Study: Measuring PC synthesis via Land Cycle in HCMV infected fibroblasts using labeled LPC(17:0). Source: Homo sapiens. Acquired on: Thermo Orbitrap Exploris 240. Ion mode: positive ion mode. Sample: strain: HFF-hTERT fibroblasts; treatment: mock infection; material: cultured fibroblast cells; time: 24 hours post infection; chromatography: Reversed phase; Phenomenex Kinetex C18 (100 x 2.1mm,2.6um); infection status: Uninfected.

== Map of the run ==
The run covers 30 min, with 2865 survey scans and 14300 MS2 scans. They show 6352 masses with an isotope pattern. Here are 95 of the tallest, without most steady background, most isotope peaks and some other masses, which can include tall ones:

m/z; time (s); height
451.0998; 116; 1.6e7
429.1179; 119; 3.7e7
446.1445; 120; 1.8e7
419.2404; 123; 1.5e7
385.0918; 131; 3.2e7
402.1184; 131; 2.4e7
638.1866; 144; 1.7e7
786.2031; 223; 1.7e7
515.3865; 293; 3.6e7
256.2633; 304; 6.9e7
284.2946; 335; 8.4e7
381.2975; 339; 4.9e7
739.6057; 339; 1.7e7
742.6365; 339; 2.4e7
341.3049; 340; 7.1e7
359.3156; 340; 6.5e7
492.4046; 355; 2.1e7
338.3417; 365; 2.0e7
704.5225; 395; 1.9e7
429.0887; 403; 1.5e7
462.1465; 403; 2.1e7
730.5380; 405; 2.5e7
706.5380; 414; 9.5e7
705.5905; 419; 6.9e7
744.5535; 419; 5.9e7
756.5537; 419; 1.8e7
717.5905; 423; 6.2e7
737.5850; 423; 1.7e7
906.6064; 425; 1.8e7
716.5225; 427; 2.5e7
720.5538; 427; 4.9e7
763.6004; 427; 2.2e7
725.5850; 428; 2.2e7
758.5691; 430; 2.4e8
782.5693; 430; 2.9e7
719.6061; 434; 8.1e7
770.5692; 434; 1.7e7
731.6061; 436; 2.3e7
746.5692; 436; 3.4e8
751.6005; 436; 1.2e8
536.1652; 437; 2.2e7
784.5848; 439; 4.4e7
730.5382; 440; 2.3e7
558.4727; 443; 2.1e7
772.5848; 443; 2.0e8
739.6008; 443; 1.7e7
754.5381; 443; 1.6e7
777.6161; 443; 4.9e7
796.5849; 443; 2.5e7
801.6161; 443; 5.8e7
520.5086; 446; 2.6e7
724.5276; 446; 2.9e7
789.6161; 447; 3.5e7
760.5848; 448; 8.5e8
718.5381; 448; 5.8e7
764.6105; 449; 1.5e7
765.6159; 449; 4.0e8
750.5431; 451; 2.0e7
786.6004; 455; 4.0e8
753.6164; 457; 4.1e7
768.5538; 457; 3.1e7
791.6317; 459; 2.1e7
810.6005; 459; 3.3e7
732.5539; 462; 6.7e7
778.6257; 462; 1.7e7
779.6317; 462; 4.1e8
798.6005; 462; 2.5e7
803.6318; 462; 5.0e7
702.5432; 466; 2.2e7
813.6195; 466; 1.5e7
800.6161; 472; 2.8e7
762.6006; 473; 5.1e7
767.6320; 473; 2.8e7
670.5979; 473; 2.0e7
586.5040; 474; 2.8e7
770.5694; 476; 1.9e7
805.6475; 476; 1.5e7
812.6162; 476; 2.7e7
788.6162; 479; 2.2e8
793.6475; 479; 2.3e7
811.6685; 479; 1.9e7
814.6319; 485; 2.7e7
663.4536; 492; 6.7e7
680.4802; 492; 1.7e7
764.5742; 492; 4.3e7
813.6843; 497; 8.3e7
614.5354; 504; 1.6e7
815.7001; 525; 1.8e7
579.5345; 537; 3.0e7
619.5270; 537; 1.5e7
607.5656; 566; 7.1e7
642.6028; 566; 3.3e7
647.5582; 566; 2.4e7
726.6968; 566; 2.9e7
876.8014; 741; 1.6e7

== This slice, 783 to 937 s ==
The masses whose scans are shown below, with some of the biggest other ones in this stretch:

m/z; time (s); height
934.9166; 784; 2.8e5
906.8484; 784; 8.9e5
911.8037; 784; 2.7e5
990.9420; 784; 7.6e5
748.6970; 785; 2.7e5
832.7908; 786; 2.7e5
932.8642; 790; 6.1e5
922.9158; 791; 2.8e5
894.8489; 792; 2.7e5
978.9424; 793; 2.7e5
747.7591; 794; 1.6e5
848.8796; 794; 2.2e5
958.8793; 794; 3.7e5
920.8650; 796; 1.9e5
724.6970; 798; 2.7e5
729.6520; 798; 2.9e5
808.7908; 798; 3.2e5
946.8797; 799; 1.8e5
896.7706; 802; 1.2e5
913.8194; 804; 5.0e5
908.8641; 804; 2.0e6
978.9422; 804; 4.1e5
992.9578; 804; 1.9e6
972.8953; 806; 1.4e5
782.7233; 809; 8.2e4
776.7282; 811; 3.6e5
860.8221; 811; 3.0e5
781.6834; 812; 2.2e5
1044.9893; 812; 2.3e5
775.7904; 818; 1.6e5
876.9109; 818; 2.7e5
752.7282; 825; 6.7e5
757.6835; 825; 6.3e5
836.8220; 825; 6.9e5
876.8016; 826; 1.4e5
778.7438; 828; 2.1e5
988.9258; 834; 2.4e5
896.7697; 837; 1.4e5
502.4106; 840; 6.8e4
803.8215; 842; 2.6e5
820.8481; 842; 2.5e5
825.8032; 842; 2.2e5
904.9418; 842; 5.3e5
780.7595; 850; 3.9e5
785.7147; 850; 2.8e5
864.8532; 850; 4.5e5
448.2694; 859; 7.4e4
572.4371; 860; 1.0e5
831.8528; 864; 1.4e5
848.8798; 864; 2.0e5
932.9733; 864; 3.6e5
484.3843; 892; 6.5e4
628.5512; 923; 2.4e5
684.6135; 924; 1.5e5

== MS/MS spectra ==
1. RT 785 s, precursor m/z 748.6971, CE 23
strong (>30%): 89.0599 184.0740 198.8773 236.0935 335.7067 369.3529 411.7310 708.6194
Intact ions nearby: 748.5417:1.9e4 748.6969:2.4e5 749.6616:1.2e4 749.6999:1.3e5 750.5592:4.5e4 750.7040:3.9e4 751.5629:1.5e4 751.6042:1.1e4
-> cholesteryl ester; CE 24:3; C51H86O2; [M+NH4]+.

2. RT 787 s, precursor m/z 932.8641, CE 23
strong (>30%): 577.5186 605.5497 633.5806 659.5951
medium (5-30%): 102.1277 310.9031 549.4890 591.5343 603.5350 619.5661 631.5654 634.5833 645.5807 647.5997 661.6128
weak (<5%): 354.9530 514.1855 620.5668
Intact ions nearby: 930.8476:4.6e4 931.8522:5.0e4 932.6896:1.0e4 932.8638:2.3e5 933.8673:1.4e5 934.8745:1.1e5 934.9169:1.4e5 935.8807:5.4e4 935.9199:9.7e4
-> Ion formula C59H114NO6+; adduct and structure open. Confidence 1.00. Likely class: Glycerolipids.
Assigned peaks: 661.6128 C43H81O4+ | 659.5951 C43H79O4+ | 645.5807 C42H77O4+ | 633.5806 C41H77O4+ | 631.5654 C41H75O4+ | 619.5661 C40H75O4+ | 605.5497 C39H73O4+ | 603.5350 C39H71O4+ | 591.5343 C38H71O4+ | 577.5186 C37H69O4+ | 549.4890 C35H65O4+

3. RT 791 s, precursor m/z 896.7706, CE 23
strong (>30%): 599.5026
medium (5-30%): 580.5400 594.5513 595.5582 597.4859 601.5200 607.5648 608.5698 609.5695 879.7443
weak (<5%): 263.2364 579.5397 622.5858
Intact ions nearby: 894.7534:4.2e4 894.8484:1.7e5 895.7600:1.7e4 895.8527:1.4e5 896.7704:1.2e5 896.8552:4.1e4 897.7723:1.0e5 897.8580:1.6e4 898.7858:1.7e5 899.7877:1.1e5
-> Likely formula C57H98O6 ([M+NH4]+, ion C57H102NO6+). Confidence 0.94. Likely class: Glycerolipids.
Assigned peaks: 879.7443 C57H99O6+ loss of NH3 | 607.5648 C39H75O4+ | 601.5200 C39H69O4+ | 599.5026 C39H67O4+ | 597.4859 C39H65O4+ | 263.2364 C18H31O+

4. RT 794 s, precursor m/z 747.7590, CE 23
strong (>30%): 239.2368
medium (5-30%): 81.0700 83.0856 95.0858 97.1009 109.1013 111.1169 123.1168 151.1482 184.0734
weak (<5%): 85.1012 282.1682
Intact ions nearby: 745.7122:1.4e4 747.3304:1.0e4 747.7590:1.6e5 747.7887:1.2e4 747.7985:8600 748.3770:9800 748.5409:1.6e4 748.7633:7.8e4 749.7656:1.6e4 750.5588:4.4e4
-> Level 4: C50H98O3 | [M+H]+.
Assigned peaks: 239.2368 C16H31O+ | 151.1482 C11H19+ | 123.1168 C9H15+ | 111.1169 C8H15+ | 109.1013 C8H13+ | 97.1009 C7H13+ | 95.0858 C7H11+ | 85.1012 C6H13+ | 83.0856 C6H11+ | 81.0700 C6H9+

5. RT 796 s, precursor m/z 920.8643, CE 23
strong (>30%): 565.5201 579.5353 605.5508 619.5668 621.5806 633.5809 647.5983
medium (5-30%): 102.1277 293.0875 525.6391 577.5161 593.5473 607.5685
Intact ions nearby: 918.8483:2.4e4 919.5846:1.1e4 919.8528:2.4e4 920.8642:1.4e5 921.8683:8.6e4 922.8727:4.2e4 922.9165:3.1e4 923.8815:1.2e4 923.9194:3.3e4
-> Ion formula C58H114NO6+; adduct and structure open. Confidence 0.99. Likely class: Glycerolipids.
Assigned peaks: 647.5983 C42H79O4+ | 633.5809 C41H77O4+ | 621.5806 C40H77O4+ | 619.5668 C40H75O4+ | 605.5508 C39H73O4+ | 579.5353 C37H71O4+ | 565.5201 C36H69O4+

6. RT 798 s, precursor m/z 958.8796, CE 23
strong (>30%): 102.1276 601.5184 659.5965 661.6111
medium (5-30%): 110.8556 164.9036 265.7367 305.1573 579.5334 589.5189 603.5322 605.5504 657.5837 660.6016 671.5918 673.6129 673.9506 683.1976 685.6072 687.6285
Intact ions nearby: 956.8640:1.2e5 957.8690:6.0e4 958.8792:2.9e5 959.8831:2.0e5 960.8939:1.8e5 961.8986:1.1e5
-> Ion formula C61H116NO6+; adduct and structure open. Confidence 0.99. Likely class: Glycerolipids.
Assigned peaks: 687.6285 C45H83O4+ | 673.6129 C44H81O4+ | 661.6111 C43H81O4+ | 659.5965 C43H79O4+ | 605.5504 C39H73O4+ | 601.5184 C39H69O4+ | 589.5189 C38H69O4+ | 579.5334 C37H71O4+

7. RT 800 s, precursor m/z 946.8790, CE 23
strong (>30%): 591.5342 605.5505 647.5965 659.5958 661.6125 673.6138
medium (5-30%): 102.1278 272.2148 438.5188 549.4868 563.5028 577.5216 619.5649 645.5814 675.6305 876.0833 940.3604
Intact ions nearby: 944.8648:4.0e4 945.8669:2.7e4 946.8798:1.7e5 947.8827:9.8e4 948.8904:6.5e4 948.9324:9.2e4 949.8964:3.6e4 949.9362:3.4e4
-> Ion formula C60H116NO6+; adduct and structure open. Confidence 1.00. Likely class: Glycerolipids.
Assigned peaks: 673.6138 C44H81O4+ | 661.6125 C43H81O4+ | 659.5958 C43H79O4+ | 647.5965 C42H79O4+ | 645.5814 C42H77O4+ | 619.5649 C40H75O4+ | 605.5505 C39H73O4+ | 591.5342 C38H71O4+ | 563.5028 C36H67O4+ | 549.4868 C35H65O4+

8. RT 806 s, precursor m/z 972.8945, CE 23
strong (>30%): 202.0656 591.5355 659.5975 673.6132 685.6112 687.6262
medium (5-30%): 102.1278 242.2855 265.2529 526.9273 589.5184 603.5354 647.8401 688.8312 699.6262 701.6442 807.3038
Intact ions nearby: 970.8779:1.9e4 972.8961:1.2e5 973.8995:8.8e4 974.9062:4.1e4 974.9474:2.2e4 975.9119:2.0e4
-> Ion formula C62H118NO6+; adduct and structure open. Confidence 1.00. Likely class: Glycerolipids.
Assigned peaks: 701.6442 C46H85O4+ | 685.6112 C45H81O4+ | 673.6132 C44H81O4+ | 659.5975 C43H79O4+ | 603.5354 C39H71O4+ | 591.5355 C38H71O4+ | 589.5184 C38H69O4+ | 265.2529 C18H33O+

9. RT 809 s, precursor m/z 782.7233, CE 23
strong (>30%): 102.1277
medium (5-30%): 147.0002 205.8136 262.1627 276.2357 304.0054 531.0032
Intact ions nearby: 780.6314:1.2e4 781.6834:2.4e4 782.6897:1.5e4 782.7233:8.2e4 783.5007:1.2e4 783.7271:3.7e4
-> Ion formula probably C48H96NO6+.

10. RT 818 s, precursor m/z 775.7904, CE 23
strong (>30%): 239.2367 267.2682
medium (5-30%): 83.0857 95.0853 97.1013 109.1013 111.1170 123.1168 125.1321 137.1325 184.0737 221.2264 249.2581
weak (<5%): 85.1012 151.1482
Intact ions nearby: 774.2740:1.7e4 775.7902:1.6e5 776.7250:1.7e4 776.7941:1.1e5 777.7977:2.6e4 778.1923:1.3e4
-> Unassigned.

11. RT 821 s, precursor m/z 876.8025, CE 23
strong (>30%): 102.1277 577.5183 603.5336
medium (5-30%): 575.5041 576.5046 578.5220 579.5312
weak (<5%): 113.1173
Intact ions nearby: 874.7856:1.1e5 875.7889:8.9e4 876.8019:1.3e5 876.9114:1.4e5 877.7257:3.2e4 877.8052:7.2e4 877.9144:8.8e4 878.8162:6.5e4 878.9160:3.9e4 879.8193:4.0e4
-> Ion formula C55H106NO6+; adduct and structure open. Confidence 1.00. Likely class: Glycerolipids.
Assigned peaks: 603.5336 C39H71O4+ | 577.5183 C37H69O4+ | 575.5041 C37H67O4+

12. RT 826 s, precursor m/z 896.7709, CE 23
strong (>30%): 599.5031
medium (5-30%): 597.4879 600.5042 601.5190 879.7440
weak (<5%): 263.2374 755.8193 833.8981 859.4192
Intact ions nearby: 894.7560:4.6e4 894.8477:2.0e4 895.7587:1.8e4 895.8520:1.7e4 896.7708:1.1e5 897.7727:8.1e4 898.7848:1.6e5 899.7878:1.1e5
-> Ion formula probably C57H102NO6+.
Assigned peaks: 879.7440 C57H99O6+ loss of NH3 | 601.5190 C39H69O4+ | 599.5031 C39H67O4+ | 597.4879 C39H65O4+ | 263.2374 C18H31O+

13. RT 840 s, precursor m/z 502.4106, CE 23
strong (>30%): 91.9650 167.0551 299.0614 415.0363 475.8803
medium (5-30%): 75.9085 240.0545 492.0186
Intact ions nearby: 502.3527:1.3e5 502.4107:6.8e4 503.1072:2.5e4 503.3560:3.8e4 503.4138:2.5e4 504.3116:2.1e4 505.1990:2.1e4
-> Reads as siloxane background ion. This scan alone may not settle the call. Confidence 0.93. The spectrum may be mixed.

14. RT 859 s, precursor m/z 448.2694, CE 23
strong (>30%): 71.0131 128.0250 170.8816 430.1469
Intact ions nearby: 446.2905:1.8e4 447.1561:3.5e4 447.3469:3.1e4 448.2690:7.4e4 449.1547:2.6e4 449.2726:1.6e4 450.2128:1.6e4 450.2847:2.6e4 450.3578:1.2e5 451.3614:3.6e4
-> Ion formula probably C25H38NO6+. Much of the strong signal is not assigned to this ion.

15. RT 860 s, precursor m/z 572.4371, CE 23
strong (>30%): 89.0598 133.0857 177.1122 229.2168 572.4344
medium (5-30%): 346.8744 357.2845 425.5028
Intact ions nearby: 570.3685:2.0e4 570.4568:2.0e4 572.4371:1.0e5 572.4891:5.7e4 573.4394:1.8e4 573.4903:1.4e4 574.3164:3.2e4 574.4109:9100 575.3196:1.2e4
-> Likely formula C28H58O10 ([M+NH4]+, ion C28H62NO10+). Confidence 0.91. Likely class: Organooxygen compounds.
Assigned peaks: 572.4344 C28H62NO10+ (precursor) | 229.2168 C14H29O2+ | 177.1122 C8H17O4+ | 133.0857 C6H13O3+ | 89.0598 C4H9O2+
Possible structures for C28H58O10 [M+NH4]+ (probability): CCCCCCCCCCOCCOCCOCCOCCOCCOCCOCCOCCOCCO (7%) | CCCCCCC(CCC)OCCOCCOCCOCCOCCOCCOCCOCCOCCO (5%) | CCCCCCCCC(C)OCCOCCOCCOCCOCCOCCOCCOCCOCCO (in silico) (4%) | something else (84%)

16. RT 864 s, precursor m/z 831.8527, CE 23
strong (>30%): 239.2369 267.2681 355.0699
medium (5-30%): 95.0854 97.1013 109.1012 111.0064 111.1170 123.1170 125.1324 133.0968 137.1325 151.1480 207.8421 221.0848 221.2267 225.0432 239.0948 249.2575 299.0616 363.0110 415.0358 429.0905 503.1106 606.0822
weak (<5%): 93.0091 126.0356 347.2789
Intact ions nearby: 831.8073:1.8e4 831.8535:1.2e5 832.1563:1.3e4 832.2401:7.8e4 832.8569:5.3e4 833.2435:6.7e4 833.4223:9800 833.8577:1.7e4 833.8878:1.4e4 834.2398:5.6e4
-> Not annotated.

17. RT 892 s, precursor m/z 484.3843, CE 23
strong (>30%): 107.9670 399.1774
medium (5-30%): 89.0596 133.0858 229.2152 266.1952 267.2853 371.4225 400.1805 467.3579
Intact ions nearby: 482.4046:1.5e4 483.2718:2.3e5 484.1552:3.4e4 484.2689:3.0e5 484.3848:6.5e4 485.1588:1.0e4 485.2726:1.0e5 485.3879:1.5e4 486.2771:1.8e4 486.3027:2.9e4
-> Likely formula C24H50O8 ([M+NH4]+, ion C24H54NO8+). The spectrum may be mixed.

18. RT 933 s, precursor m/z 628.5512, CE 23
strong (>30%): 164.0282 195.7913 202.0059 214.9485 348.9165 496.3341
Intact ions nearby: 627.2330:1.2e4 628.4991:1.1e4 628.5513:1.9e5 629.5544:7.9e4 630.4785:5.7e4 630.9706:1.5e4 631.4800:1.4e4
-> Ion formula probably C37H74NO6+. This scan alone may not settle the call. Much of the strong signal is not assigned to this ion.

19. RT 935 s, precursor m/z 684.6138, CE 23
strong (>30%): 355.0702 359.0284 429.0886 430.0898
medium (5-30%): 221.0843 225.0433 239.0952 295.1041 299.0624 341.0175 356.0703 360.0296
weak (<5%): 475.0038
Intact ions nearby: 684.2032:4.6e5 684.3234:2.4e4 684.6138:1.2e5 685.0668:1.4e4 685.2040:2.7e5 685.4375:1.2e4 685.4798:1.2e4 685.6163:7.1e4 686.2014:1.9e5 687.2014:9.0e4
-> Reads as siloxane background ion. Confidence 0.95. The spectrum may be mixed.

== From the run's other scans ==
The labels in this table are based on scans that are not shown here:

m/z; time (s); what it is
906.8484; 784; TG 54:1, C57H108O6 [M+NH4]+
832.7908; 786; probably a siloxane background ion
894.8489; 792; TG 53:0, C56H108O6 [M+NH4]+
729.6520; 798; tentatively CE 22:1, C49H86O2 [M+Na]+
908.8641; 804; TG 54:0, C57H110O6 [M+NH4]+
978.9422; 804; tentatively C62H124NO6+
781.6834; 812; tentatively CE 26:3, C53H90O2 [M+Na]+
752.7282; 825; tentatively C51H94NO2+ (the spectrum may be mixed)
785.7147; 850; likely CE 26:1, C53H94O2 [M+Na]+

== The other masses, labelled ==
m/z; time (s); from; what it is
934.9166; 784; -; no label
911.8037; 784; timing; probably [M+Na]+ of the molecule that gives 906.8484 (TG 54:1)
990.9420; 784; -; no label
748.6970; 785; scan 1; CE 24:3, C51H86O2 [M+NH4]+
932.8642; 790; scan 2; C59H114NO6+
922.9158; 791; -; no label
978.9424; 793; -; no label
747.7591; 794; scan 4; probably C50H98O3 [M+H]+
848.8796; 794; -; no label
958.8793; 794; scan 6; C61H116NO6+
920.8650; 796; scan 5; C58H114NO6+
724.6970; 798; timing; probably [M+NH4]+ of the molecule that gives 729.6520 (tentatively CE 22:1)
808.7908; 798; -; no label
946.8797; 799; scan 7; C60H116NO6+
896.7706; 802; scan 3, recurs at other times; probably C57H98O6 [M+NH4]+ (perhaps background, or a peak's tail)
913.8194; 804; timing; probably [M+Na]+ of the molecule that gives 908.8641 (TG 54:0)
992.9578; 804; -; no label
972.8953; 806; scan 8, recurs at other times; C62H118NO6+ (perhaps background, or a peak's tail)
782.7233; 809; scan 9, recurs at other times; tentatively C48H96NO6+ (perhaps background, or a peak's tail)
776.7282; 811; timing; probably [M+NH4]+ of the molecule that gives 781.6834 (tentatively CE 26:3)
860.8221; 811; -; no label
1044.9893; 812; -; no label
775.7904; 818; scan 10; no label
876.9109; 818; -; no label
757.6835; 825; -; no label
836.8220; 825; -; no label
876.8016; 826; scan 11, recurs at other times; C55H106NO6+ (perhaps background, or a peak's tail)
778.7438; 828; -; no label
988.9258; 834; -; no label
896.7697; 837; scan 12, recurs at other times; tentatively C57H102NO6+ (perhaps background, or a peak's tail)
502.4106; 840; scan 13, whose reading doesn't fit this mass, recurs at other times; no label (perhaps background, or a peak's tail)
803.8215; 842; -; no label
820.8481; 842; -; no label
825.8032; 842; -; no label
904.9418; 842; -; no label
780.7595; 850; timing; probably [M+NH4]+ of the molecule that gives 785.7147 (likely CE 26:1)
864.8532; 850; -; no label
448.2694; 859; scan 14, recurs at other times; tentatively C25H38NO6+ (the spectrum may be mixed) (perhaps background, or a peak's tail)
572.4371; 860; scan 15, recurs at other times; probably C28H58O10 [M+NH4]+ (perhaps background, or a peak's tail)
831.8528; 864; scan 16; no label
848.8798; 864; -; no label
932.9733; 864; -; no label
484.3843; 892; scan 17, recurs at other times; probably C24H50O8 [M+NH4]+ (the spectrum may be mixed) (perhaps background, or a peak's tail)
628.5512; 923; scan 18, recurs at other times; tentatively C37H74NO6+ (the spectrum may be mixed) (perhaps background, or a peak's tail)
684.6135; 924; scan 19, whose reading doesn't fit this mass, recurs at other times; no label (perhaps background, or a peak's tail)

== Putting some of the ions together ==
- At 784 s, 2 masses probably come from one molecule, TG 54:1 (C57H108O6): 906.8484 [M+NH4]+ and 911.8037 [M+Na]+.
- At 798 s, 2 masses probably come from one molecule, tentatively CE 22:1 (C49H86O2): 729.6520 [M+Na]+ and 724.6970 [M+NH4]+.
- At 804 s, 2 masses probably come from one molecule, TG 54:0 (C57H110O6): 908.8641 [M+NH4]+ and 913.8194 [M+Na]+.
- At 812 s, 2 masses probably come from one molecule, tentatively CE 26:3 (C53H90O2): 781.6834 [M+Na]+ and 776.7282 [M+NH4]+.
- At 850 s, 2 masses probably come from one molecule, likely CE 26:1 (C53H94O2): 785.7147 [M+Na]+ and 780.7595 [M+NH4]+.